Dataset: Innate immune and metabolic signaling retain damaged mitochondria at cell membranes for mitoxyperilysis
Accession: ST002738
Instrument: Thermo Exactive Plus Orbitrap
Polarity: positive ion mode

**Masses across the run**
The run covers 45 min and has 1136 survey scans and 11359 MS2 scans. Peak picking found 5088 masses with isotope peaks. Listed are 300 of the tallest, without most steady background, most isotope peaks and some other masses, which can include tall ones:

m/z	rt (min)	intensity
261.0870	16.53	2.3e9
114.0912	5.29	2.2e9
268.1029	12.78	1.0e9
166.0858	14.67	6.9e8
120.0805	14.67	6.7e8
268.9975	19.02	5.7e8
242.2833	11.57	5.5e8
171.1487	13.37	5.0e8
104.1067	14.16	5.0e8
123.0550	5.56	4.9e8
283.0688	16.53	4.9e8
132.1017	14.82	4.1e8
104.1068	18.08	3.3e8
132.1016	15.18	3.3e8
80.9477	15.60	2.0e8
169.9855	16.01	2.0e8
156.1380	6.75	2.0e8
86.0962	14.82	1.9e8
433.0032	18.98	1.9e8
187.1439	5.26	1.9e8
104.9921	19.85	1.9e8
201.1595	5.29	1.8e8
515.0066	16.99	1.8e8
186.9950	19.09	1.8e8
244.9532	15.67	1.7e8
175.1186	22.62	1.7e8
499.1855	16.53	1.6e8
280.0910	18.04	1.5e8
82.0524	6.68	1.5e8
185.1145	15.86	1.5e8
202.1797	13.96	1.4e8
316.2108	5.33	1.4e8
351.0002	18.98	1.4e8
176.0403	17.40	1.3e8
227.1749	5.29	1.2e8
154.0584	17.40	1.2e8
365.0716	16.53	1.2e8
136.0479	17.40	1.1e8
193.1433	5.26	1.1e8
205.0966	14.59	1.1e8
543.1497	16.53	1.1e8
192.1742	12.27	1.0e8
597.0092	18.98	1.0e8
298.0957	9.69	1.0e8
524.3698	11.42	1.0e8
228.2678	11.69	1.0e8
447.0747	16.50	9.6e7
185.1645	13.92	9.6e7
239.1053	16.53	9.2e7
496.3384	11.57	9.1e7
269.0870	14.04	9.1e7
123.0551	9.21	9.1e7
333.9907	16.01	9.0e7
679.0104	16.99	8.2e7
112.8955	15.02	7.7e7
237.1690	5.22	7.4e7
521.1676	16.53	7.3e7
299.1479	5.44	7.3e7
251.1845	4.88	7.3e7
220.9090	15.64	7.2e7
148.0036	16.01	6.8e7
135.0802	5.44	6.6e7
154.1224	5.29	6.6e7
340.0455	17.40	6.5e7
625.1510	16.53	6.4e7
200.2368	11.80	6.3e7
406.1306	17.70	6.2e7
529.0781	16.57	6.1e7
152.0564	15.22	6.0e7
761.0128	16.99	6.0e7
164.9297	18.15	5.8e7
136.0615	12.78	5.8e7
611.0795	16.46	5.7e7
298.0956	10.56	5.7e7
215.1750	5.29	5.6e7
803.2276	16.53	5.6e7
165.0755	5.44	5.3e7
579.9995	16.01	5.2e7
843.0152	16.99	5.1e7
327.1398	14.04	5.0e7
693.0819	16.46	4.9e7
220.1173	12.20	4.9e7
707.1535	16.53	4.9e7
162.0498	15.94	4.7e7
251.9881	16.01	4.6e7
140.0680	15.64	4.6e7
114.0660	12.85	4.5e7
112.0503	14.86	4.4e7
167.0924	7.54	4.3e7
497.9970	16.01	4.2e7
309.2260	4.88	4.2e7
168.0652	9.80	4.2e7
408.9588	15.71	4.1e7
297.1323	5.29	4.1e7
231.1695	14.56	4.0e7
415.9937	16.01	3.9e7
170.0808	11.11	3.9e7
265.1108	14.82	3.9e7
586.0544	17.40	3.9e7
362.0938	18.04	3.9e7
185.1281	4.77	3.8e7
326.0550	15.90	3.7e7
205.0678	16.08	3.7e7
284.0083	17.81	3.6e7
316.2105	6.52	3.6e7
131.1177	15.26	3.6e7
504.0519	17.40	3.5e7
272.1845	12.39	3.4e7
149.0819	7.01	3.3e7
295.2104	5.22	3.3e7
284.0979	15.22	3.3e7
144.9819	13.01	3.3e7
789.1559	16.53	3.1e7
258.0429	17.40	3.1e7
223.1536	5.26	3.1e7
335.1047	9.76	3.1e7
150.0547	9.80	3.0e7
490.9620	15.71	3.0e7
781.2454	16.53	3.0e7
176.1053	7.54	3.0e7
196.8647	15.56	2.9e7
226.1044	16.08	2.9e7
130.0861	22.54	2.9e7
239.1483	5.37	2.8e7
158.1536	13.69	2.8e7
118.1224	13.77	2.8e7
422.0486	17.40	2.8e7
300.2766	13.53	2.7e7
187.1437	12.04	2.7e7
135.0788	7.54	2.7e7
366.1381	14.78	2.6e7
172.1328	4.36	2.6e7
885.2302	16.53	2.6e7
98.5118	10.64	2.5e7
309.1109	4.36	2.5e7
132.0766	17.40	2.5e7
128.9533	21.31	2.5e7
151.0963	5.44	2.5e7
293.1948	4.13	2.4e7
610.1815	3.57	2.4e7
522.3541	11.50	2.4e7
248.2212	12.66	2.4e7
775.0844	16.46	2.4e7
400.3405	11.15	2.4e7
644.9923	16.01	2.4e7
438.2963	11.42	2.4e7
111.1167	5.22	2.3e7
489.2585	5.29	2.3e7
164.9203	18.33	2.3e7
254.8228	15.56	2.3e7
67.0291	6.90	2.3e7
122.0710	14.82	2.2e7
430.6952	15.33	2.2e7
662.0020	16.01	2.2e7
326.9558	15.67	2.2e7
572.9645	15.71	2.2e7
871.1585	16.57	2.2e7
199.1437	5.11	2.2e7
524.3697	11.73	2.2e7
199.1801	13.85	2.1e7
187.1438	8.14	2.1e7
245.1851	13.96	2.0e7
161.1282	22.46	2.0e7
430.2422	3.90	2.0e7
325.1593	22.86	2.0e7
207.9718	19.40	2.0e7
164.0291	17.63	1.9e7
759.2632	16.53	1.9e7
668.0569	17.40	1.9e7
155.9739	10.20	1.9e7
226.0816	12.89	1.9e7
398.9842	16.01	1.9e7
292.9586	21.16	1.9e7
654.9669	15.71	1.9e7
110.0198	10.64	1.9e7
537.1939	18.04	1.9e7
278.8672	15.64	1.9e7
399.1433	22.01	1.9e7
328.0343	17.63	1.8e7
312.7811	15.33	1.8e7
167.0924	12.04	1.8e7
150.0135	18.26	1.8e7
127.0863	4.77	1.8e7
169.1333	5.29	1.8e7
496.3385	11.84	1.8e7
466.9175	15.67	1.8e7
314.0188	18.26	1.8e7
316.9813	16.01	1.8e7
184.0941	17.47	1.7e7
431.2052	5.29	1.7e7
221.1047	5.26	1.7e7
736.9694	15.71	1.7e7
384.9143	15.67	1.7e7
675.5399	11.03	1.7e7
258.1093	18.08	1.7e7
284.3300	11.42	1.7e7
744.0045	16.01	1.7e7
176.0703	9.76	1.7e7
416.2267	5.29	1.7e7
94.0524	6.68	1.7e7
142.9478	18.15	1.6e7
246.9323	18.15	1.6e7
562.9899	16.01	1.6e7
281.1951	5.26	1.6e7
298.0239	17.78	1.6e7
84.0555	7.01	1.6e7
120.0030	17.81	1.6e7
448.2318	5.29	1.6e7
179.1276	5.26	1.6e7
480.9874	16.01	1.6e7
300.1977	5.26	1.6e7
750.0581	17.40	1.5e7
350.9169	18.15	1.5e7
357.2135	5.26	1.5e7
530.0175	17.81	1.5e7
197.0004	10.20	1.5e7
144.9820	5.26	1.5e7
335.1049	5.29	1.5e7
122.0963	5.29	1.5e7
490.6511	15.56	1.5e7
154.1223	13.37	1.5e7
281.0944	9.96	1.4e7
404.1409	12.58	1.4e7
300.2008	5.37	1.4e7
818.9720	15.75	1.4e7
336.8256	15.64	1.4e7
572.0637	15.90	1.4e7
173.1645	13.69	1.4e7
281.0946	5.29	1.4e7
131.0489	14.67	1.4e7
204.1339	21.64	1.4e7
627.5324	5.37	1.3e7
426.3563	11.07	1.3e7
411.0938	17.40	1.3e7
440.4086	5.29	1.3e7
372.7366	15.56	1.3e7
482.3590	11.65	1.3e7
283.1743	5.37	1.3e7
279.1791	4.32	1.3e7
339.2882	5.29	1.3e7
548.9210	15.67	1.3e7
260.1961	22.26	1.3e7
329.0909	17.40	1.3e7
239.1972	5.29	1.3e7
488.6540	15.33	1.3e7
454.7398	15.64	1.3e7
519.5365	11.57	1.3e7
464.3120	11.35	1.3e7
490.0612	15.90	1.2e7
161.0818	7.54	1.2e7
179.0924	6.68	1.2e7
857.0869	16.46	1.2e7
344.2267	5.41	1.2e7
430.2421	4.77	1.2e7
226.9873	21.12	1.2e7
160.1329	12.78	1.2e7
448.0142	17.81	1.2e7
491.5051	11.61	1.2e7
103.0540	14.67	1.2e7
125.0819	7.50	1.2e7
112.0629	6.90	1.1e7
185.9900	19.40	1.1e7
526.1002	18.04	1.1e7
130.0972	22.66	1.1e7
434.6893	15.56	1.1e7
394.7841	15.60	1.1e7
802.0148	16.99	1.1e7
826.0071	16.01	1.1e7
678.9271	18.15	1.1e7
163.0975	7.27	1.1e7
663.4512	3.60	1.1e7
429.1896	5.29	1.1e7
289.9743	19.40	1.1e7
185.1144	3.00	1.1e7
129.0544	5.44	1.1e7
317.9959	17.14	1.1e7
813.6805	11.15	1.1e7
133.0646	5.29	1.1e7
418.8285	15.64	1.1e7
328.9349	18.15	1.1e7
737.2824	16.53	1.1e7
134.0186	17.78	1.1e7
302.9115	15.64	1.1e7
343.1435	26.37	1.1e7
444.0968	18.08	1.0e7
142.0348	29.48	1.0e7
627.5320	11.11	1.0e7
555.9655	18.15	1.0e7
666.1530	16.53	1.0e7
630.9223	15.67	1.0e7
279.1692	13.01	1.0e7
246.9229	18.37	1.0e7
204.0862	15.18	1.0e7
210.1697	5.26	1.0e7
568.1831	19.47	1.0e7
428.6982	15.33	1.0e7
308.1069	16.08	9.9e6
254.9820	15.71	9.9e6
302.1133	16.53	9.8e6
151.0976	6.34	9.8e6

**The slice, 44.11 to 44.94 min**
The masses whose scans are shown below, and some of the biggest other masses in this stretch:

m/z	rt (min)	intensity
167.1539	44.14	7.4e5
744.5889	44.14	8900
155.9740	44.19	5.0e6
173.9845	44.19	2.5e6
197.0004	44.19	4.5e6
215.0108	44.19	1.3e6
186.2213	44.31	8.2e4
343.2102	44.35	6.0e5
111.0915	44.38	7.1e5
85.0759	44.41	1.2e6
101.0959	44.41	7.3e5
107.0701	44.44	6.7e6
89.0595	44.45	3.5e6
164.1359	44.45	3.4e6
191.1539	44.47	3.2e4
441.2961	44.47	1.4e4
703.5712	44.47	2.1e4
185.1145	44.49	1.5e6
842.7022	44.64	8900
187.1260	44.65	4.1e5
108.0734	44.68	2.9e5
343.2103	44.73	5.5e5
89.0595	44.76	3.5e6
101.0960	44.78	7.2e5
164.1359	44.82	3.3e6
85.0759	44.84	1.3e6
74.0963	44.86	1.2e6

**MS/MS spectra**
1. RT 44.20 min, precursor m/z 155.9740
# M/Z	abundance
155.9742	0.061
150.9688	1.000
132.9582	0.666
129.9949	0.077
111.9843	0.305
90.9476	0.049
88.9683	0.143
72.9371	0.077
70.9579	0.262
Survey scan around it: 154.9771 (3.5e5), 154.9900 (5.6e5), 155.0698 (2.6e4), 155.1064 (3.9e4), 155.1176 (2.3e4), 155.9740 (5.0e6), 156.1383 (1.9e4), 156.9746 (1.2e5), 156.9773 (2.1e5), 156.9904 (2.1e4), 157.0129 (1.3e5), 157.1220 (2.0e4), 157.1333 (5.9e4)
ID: Reads as inorganic or metal-containing ion.

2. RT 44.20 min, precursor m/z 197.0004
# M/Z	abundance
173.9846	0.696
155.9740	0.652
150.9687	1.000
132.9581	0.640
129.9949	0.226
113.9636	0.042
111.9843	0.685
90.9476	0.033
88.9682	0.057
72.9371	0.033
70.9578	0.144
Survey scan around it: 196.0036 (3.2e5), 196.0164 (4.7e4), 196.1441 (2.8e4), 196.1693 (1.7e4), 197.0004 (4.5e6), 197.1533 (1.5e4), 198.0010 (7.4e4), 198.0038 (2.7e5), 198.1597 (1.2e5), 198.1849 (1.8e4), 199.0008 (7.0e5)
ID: Reads as inorganic or metal-containing ion.

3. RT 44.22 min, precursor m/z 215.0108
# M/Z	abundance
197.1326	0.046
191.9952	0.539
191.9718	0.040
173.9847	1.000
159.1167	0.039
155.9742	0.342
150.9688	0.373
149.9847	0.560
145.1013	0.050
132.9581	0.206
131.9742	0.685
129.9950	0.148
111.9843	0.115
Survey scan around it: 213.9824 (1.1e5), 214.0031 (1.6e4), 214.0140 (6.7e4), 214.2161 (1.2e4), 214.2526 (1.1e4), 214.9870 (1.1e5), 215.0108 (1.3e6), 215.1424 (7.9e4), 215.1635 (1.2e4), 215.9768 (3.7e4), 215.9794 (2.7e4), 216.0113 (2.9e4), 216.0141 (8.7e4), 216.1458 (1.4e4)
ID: Reads as inorganic or metal-containing ion.

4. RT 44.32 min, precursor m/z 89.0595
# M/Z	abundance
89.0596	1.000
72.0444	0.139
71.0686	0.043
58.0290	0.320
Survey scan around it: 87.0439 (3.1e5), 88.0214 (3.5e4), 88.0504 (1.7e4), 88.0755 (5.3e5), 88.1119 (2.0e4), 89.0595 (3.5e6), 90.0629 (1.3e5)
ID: The ion is C4H9O2+. This ion alone may not settle the call.

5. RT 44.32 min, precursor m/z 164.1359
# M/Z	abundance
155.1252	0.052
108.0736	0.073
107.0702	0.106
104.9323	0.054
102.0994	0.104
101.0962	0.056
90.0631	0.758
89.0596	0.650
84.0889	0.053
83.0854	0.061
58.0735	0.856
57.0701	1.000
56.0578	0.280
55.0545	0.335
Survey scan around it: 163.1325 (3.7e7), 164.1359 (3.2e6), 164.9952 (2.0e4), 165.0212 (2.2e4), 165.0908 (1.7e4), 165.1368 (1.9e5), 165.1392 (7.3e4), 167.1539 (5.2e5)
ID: No annotation.

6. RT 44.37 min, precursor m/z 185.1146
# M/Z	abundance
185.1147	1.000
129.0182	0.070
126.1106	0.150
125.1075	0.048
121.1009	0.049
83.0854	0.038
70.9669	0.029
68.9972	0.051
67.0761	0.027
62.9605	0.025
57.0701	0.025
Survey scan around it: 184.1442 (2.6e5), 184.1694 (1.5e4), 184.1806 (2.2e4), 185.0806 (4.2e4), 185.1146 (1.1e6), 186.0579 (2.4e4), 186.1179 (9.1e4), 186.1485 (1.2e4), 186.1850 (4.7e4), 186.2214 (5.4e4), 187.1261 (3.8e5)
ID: Small ions: 125.1075 C7H13N2+, 57.0701 C4H9+.

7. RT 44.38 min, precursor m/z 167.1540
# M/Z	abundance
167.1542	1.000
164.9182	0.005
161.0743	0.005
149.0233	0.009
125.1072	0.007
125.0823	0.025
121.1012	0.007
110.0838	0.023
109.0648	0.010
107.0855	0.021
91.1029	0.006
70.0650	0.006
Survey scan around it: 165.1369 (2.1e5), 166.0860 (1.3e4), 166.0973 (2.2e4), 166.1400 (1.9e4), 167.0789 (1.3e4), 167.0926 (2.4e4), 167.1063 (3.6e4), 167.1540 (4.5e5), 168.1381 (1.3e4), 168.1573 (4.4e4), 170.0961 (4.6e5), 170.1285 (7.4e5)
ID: The ion is C10H19N2+. This scan alone may not settle the call.
Assigned peaks:
70.0650 C4H8N+ (loss of C6H11N)
107.0855 C8H11+ (loss of C2H8N2)
121.1012 C9H13+ (loss of CH6N2)
125.1072 C7H13N2+ (loss of C3H6)
167.1542 C10H19N2+ (precursor)

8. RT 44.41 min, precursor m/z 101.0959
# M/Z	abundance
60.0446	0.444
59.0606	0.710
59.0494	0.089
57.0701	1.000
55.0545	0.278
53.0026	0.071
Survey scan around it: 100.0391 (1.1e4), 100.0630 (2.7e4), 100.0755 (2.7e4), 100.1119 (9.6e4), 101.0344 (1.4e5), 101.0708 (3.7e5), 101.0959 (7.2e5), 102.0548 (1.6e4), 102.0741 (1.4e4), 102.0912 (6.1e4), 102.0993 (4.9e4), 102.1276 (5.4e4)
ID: C6H13O+; most likely C6H12O as [M+H]+. No structure assigned. Likely class: Organooxygen compounds.
Candidates, with the chance of each:
n-Butyl vinyl ether, C=COCCCC as [M+H]+ (0.16)
2-Butoxyethanol, CCCCOCCO as [M+H-H2O]+ (0.04)
1-ethenoxy-2-methylpropane, C=COCC(C)C as [M+H]+ (0.04)
3-methylpentanal, CCC(C)CC=O as [M+H]+ (0.03)
3,3-Dimethylbutyraldehyde, CC(C)(C)CC=O as [M+H]+ (0.03)
not listed (0.70)
Assigned peaks:
55.0545 C4H7+ (loss of C2H6O)
57.0701 C4H9+ (loss of C2H4O)
59.0494 C3H7O+ (loss of C3H6)

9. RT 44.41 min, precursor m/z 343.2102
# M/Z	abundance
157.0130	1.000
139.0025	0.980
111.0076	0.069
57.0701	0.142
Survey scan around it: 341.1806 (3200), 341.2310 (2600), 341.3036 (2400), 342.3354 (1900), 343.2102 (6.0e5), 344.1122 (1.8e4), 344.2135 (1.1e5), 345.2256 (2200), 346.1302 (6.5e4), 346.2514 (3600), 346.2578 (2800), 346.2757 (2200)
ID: [M+H]+ of C18H30O6; a weak lead is tributyl (Z)-prop-1-ene-1,2,3-tricarboxylate, CCCCOC(=O)C=C(CC(=O)OCCCC)C(=O)OCCCC or something close to it. Likely class: Carboxylic acids and derivatives.
Assigned peaks:
57.0701 C4H9+
111.0076 C5H3O3+
157.0130 C6H5O5+ (loss of C12H26O)

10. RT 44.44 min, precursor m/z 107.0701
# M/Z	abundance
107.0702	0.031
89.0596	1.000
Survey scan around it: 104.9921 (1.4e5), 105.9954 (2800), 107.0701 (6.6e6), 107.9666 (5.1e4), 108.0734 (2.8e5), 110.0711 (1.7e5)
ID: C4H11O3+; most likely C4H10O3 as [M+H]+. No structure assigned.
Assigned peaks:
89.0596 C4H9O2+ (loss of H2O)
107.0702 C4H11O3+ (precursor)

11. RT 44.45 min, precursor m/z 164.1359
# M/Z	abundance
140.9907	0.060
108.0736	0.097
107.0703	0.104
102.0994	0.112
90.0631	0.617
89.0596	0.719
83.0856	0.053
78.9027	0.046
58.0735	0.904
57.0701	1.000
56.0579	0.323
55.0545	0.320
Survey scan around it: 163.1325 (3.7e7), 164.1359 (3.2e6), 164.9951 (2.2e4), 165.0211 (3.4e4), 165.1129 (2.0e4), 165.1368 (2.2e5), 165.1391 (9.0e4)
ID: Unassigned.

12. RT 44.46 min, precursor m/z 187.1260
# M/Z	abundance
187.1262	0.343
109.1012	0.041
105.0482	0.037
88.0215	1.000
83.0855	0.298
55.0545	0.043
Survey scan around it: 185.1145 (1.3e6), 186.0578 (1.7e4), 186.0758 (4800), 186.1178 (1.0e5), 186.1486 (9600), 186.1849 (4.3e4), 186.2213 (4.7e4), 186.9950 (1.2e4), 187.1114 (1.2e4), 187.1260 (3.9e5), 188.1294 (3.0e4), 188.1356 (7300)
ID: [M+H]+ of C9H18N2S, probably 3-cyclohexyl-1,1-dimethylthiourea, CN(C)C(=S)NC1CCCCC1.
Candidates for C9H18N2S [M+H]+, with the chance of each:
3-cyclohexyl-1,1-dimethylthiourea, CN(C)C(=S)NC1CCCCC1 (0.74)
not listed (0.26)
Assigned peaks:
55.0545 C4H7+ (loss of C5H12N2S)
83.0855 C6H11+ from *C1CCCCC1
88.0215 C3H6NS+ (loss of C6H13N)
109.1012 C8H13+ (loss of CH6N2S)
187.1262 C9H19N2S+ (precursor)

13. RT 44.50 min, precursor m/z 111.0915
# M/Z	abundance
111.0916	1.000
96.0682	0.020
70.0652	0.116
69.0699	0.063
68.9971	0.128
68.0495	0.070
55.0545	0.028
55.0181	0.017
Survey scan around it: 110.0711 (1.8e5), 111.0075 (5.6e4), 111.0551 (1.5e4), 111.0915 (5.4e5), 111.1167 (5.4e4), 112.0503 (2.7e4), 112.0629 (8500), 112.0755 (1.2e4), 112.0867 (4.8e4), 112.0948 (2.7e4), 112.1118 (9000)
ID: The ion is C6H11N2+.
Assigned peaks:
55.0545 C4H7+ (loss of C2H4N2)
68.0495 C4H6N+ (loss of C2H5N)
69.0699 C5H9+ (loss of CH2N2)
70.0652 C4H8N+ (loss of C2H3N)
111.0916 C6H11N2+ (precursor)

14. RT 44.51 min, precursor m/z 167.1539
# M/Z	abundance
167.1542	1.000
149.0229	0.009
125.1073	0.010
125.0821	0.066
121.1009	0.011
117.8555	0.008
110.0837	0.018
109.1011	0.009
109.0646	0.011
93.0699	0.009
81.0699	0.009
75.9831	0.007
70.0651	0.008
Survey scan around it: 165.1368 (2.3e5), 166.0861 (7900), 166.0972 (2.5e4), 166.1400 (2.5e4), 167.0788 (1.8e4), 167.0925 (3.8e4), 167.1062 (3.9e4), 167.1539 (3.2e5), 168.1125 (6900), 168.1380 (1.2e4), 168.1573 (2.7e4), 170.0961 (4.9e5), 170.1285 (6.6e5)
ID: The ion is C10H19N2+. This scan alone may not settle the call.

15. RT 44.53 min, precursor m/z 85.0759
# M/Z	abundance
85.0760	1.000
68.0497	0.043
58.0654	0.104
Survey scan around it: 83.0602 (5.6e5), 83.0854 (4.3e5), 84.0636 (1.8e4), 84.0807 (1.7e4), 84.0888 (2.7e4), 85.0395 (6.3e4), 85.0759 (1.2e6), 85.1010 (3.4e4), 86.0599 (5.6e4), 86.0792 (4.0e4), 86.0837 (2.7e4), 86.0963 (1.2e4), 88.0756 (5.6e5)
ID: C4H9N2+; most likely C4H8N2 as [M+H]+. No structure assigned.
Candidates for C4H8N2 [M+H]+, with the chance of each:
4-aminobutanenitrile, N#CCCCN (0.06)
2-methylpropane-1,3-diimine, CC(C=N)C=N (0.04)
not listed (0.90)
Assigned peaks:
58.0654 C3H8N+ (loss of HCN)
68.0497 C4H6N+ (loss of NH3)
85.0760 C4H9N2+ (precursor)

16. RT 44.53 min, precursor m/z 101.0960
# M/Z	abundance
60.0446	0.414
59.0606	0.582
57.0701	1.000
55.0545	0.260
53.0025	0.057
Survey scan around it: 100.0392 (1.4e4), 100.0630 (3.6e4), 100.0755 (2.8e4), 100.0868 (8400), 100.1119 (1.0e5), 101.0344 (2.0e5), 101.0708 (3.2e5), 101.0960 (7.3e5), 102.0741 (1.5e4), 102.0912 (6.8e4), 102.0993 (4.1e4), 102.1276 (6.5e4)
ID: C6H13O+; most likely C6H12O as [M+H]+. No structure assigned. Likely class: Organooxygen compounds.
Candidates, with the chance of each:
n-Butyl vinyl ether, C=COCCCC as [M+H]+ (0.16)
2-Butoxyethanol, CCCCOCCO as [M+H-H2O]+ (0.04)
1-ethenoxy-2-methylpropane, C=COCC(C)C as [M+H]+ (0.04)
3-methylpentanal, CCC(C)CC=O as [M+H]+ (0.03)
3,3-Dimethylbutyraldehyde, CC(C)(C)CC=O as [M+H]+ (0.03)
not listed (0.70)
Assigned peaks:
55.0545 C4H7+ (loss of C2H6O)
57.0701 C4H9+ (loss of C2H4O)

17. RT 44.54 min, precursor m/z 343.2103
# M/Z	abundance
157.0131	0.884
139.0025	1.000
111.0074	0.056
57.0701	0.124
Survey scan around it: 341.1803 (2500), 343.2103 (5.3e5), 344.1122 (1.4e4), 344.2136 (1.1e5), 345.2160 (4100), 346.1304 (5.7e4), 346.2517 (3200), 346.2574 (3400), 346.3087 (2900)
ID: [M+H]+ of C18H30O6; a weak lead is tributyl (Z)-prop-1-ene-1,2,3-tricarboxylate, CCCCOC(=O)C=C(CC(=O)OCCCC)C(=O)OCCCC or something close to it. Likely class: Carboxylic acids and derivatives.
Assigned peaks:
57.0701 C4H9+
111.0074 C5H3O3+
157.0131 C6H5O5+ (loss of C12H26O)

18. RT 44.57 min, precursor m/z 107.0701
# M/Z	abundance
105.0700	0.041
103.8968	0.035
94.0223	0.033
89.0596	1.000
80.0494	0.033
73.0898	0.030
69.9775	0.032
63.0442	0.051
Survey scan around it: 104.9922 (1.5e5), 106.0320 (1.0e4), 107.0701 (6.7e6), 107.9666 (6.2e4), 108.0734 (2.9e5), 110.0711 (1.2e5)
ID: C4H11O3+; most likely C4H10O3 as [M+H]+. No structure assigned. This scan alone may not settle the call.
Candidates for C4H10O3 [M+H]+, with the chance of each:
Diethylene glycol, OCCOCCO (0.37)
1,2,4-Butanetriol, OCCC(O)CO (0.16)
3-methoxypropane-1,2-diol, COCC(O)CO (0.09)
1-Deoxy-threitol, CC(O)C(O)CO (0.05)
not listed (0.33)
Assigned peaks:
63.0442 C2H7O2+ (loss of C2H4O)
89.0596 C4H9O2+ (loss of H2O)

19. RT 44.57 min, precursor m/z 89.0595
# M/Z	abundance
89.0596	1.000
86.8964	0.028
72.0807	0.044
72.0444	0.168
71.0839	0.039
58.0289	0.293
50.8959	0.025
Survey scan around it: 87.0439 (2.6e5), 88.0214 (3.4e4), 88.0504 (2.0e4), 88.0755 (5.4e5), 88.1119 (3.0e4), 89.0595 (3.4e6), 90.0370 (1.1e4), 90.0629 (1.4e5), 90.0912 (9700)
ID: Tentative composition C4H9O2+. Possibly formed in the source.

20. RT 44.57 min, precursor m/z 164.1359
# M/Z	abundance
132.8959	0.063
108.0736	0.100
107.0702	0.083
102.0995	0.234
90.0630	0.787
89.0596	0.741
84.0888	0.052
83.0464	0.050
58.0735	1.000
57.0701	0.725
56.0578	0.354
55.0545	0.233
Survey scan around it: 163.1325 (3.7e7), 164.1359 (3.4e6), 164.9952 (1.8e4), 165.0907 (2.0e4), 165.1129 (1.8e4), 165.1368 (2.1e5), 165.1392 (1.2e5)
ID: Unknown.

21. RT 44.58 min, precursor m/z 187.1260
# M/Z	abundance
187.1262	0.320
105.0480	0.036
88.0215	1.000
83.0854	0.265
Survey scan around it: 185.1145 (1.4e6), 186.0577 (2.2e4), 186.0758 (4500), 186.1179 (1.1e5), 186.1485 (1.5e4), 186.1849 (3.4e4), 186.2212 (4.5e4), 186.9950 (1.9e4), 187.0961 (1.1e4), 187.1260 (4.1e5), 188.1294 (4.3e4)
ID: [M+H]+ of C9H18N2S, probably 3-cyclohexyl-1,1-dimethylthiourea, CN(C)C(=S)NC1CCCCC1.
Candidates for C9H18N2S [M+H]+, with the chance of each:
3-cyclohexyl-1,1-dimethylthiourea, CN(C)C(=S)NC1CCCCC1 (0.75)
not listed (0.25)
Assigned peaks:
83.0854 C6H11+ from *C1CCCCC1
88.0215 C3H6NS+ (loss of C6H13N)
187.1262 C9H19N2S+ (precursor)

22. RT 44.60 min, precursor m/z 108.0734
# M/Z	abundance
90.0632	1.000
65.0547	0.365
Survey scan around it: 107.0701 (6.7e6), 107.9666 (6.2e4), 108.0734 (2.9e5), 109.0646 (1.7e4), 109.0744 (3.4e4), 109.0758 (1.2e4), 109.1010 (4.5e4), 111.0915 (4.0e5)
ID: Tentative composition C4H11O3+. What was isolated is the M+1 isotope of that ion.

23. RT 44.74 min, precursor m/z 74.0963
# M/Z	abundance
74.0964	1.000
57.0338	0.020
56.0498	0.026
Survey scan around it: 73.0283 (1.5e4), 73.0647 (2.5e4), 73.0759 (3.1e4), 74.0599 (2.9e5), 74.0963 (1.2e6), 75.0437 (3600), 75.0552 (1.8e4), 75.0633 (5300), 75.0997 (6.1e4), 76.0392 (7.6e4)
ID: The ion is C4H12N+.

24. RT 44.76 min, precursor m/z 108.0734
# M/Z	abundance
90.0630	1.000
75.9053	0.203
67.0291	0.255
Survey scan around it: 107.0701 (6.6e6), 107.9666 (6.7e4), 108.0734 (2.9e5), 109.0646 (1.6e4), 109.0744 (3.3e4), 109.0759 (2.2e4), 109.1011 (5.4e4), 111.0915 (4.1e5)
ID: Tentative composition C4H11O3+. What was isolated is the M+1 isotope of that ion.

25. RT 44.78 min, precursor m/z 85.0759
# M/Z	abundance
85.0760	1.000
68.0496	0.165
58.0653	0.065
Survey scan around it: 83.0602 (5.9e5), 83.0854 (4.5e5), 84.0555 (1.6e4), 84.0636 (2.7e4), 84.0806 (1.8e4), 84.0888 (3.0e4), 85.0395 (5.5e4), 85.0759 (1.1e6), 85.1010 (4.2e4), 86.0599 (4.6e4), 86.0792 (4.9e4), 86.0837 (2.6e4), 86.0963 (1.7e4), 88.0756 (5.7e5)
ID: C4H9N2+; most likely C4H8N2 as [M+H]+. No structure assigned.
Candidates for C4H8N2 [M+H]+, with the chance of each:
4-aminobutanenitrile, N#CCCCN (0.12)
3,4-dihydro-2H-pyrrol-5-amine, NC1=NCCC1 (0.04)
not listed (0.84)
Assigned peaks:
58.0653 C3H8N+ (loss of HCN)
68.0496 C4H6N+ (loss of NH3)
85.0760 C4H9N2+ (precursor)

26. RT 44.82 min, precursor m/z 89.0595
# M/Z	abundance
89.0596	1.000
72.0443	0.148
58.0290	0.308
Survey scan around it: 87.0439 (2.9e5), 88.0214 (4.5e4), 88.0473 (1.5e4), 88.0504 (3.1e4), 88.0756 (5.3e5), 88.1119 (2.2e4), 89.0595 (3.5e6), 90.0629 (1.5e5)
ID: Tentative composition C4H9O2+. This ion alone may not settle the call.

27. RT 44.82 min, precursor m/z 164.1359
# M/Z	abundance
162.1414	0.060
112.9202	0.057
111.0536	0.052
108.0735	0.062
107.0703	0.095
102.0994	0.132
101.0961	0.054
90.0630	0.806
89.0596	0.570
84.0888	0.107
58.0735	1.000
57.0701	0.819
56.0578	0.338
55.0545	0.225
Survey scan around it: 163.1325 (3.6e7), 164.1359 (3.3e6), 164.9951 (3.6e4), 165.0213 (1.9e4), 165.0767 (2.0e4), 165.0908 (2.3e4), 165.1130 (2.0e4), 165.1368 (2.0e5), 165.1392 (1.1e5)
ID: Not annotated.

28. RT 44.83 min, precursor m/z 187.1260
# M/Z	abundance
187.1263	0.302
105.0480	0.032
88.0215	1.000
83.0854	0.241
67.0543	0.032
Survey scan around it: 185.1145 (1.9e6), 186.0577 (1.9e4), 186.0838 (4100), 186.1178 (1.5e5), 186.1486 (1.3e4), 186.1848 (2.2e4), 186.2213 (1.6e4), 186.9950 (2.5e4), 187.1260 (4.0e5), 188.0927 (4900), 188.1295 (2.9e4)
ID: [M+H]+ of C9H18N2S, probably 3-cyclohexyl-1,1-dimethylthiourea, CN(C)C(=S)NC1CCCCC1.
Candidates for C9H18N2S [M+H]+, with the chance of each:
3-cyclohexyl-1,1-dimethylthiourea, CN(C)C(=S)NC1CCCCC1 (0.75)
not listed (0.25)
Assigned peaks:
83.0854 C6H11+ from *C1CCCCC1
88.0215 C3H6NS+ (loss of C6H13N)
187.1263 C9H19N2S+ (precursor)

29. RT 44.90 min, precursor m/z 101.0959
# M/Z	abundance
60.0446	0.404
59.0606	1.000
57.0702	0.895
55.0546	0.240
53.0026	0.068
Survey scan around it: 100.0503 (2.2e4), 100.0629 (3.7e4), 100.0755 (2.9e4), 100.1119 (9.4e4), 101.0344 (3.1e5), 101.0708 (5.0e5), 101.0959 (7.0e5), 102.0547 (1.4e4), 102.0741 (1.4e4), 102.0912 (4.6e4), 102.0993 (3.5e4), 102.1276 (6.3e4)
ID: C6H13O+; most likely C6H12O as [M+H]+. No structure assigned. Much of the strong signal is not assigned to this ion. The spectrum may be mixed.

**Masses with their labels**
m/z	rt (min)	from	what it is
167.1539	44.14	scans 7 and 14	probably C10H19N2+
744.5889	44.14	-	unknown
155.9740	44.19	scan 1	probably an inorganic or metal-containing ion
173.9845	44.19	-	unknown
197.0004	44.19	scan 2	probably an inorganic or metal-containing ion
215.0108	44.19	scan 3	probably an inorganic or metal-containing ion
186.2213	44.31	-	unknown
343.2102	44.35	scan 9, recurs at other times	tentatively tributyl (Z)-prop-1-ene-1,2,3-tricarboxylate or an isomer, C18H30O6 [M+H]+, usually a lab contaminant (perhaps background, or a peak's tail)
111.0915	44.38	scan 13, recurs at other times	C6H11N2+ (perhaps background, or a peak's tail)
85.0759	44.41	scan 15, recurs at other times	probably C4H8N2 [M+H]+ (perhaps background, or a peak's tail)
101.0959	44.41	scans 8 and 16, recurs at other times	probably C6H12O [M+H]+ (perhaps background, or a peak's tail)
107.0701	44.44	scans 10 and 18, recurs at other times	probably C4H10O3 [M+H]+ (perhaps background, or a peak's tail)
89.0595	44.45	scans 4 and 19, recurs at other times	probably C4H9O2+ (perhaps background, or a peak's tail)
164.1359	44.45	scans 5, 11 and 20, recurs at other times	unknown (perhaps background, or a peak's tail)
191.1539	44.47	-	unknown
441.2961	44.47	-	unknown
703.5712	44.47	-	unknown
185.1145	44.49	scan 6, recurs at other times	unknown (perhaps background, or a peak's tail)
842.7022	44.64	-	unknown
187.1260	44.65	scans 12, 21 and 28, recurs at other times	likely 3-cyclohexyl-1,1-dimethylthiourea, C9H18N2S [M+H]+ (perhaps background, or a peak's tail)
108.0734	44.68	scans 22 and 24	perhaps an isotope peak of C4H11O3+
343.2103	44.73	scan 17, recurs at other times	tentatively tributyl (Z)-prop-1-ene-1,2,3-tricarboxylate or an isomer, C18H30O6 [M+H]+, usually a lab contaminant (perhaps background, or a peak's tail)
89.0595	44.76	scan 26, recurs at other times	tentatively C4H9O2+ (perhaps background, or a peak's tail)
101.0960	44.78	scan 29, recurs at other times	probably C6H12O [M+H]+ (the spectrum may be mixed) (perhaps background, or a peak's tail)
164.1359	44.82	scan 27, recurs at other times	unknown (perhaps background, or a peak's tail)
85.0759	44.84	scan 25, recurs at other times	probably C4H8N2 [M+H]+ (perhaps background, or a peak's tail)
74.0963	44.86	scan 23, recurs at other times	probably C4H12N+ (perhaps background, or a peak's tail)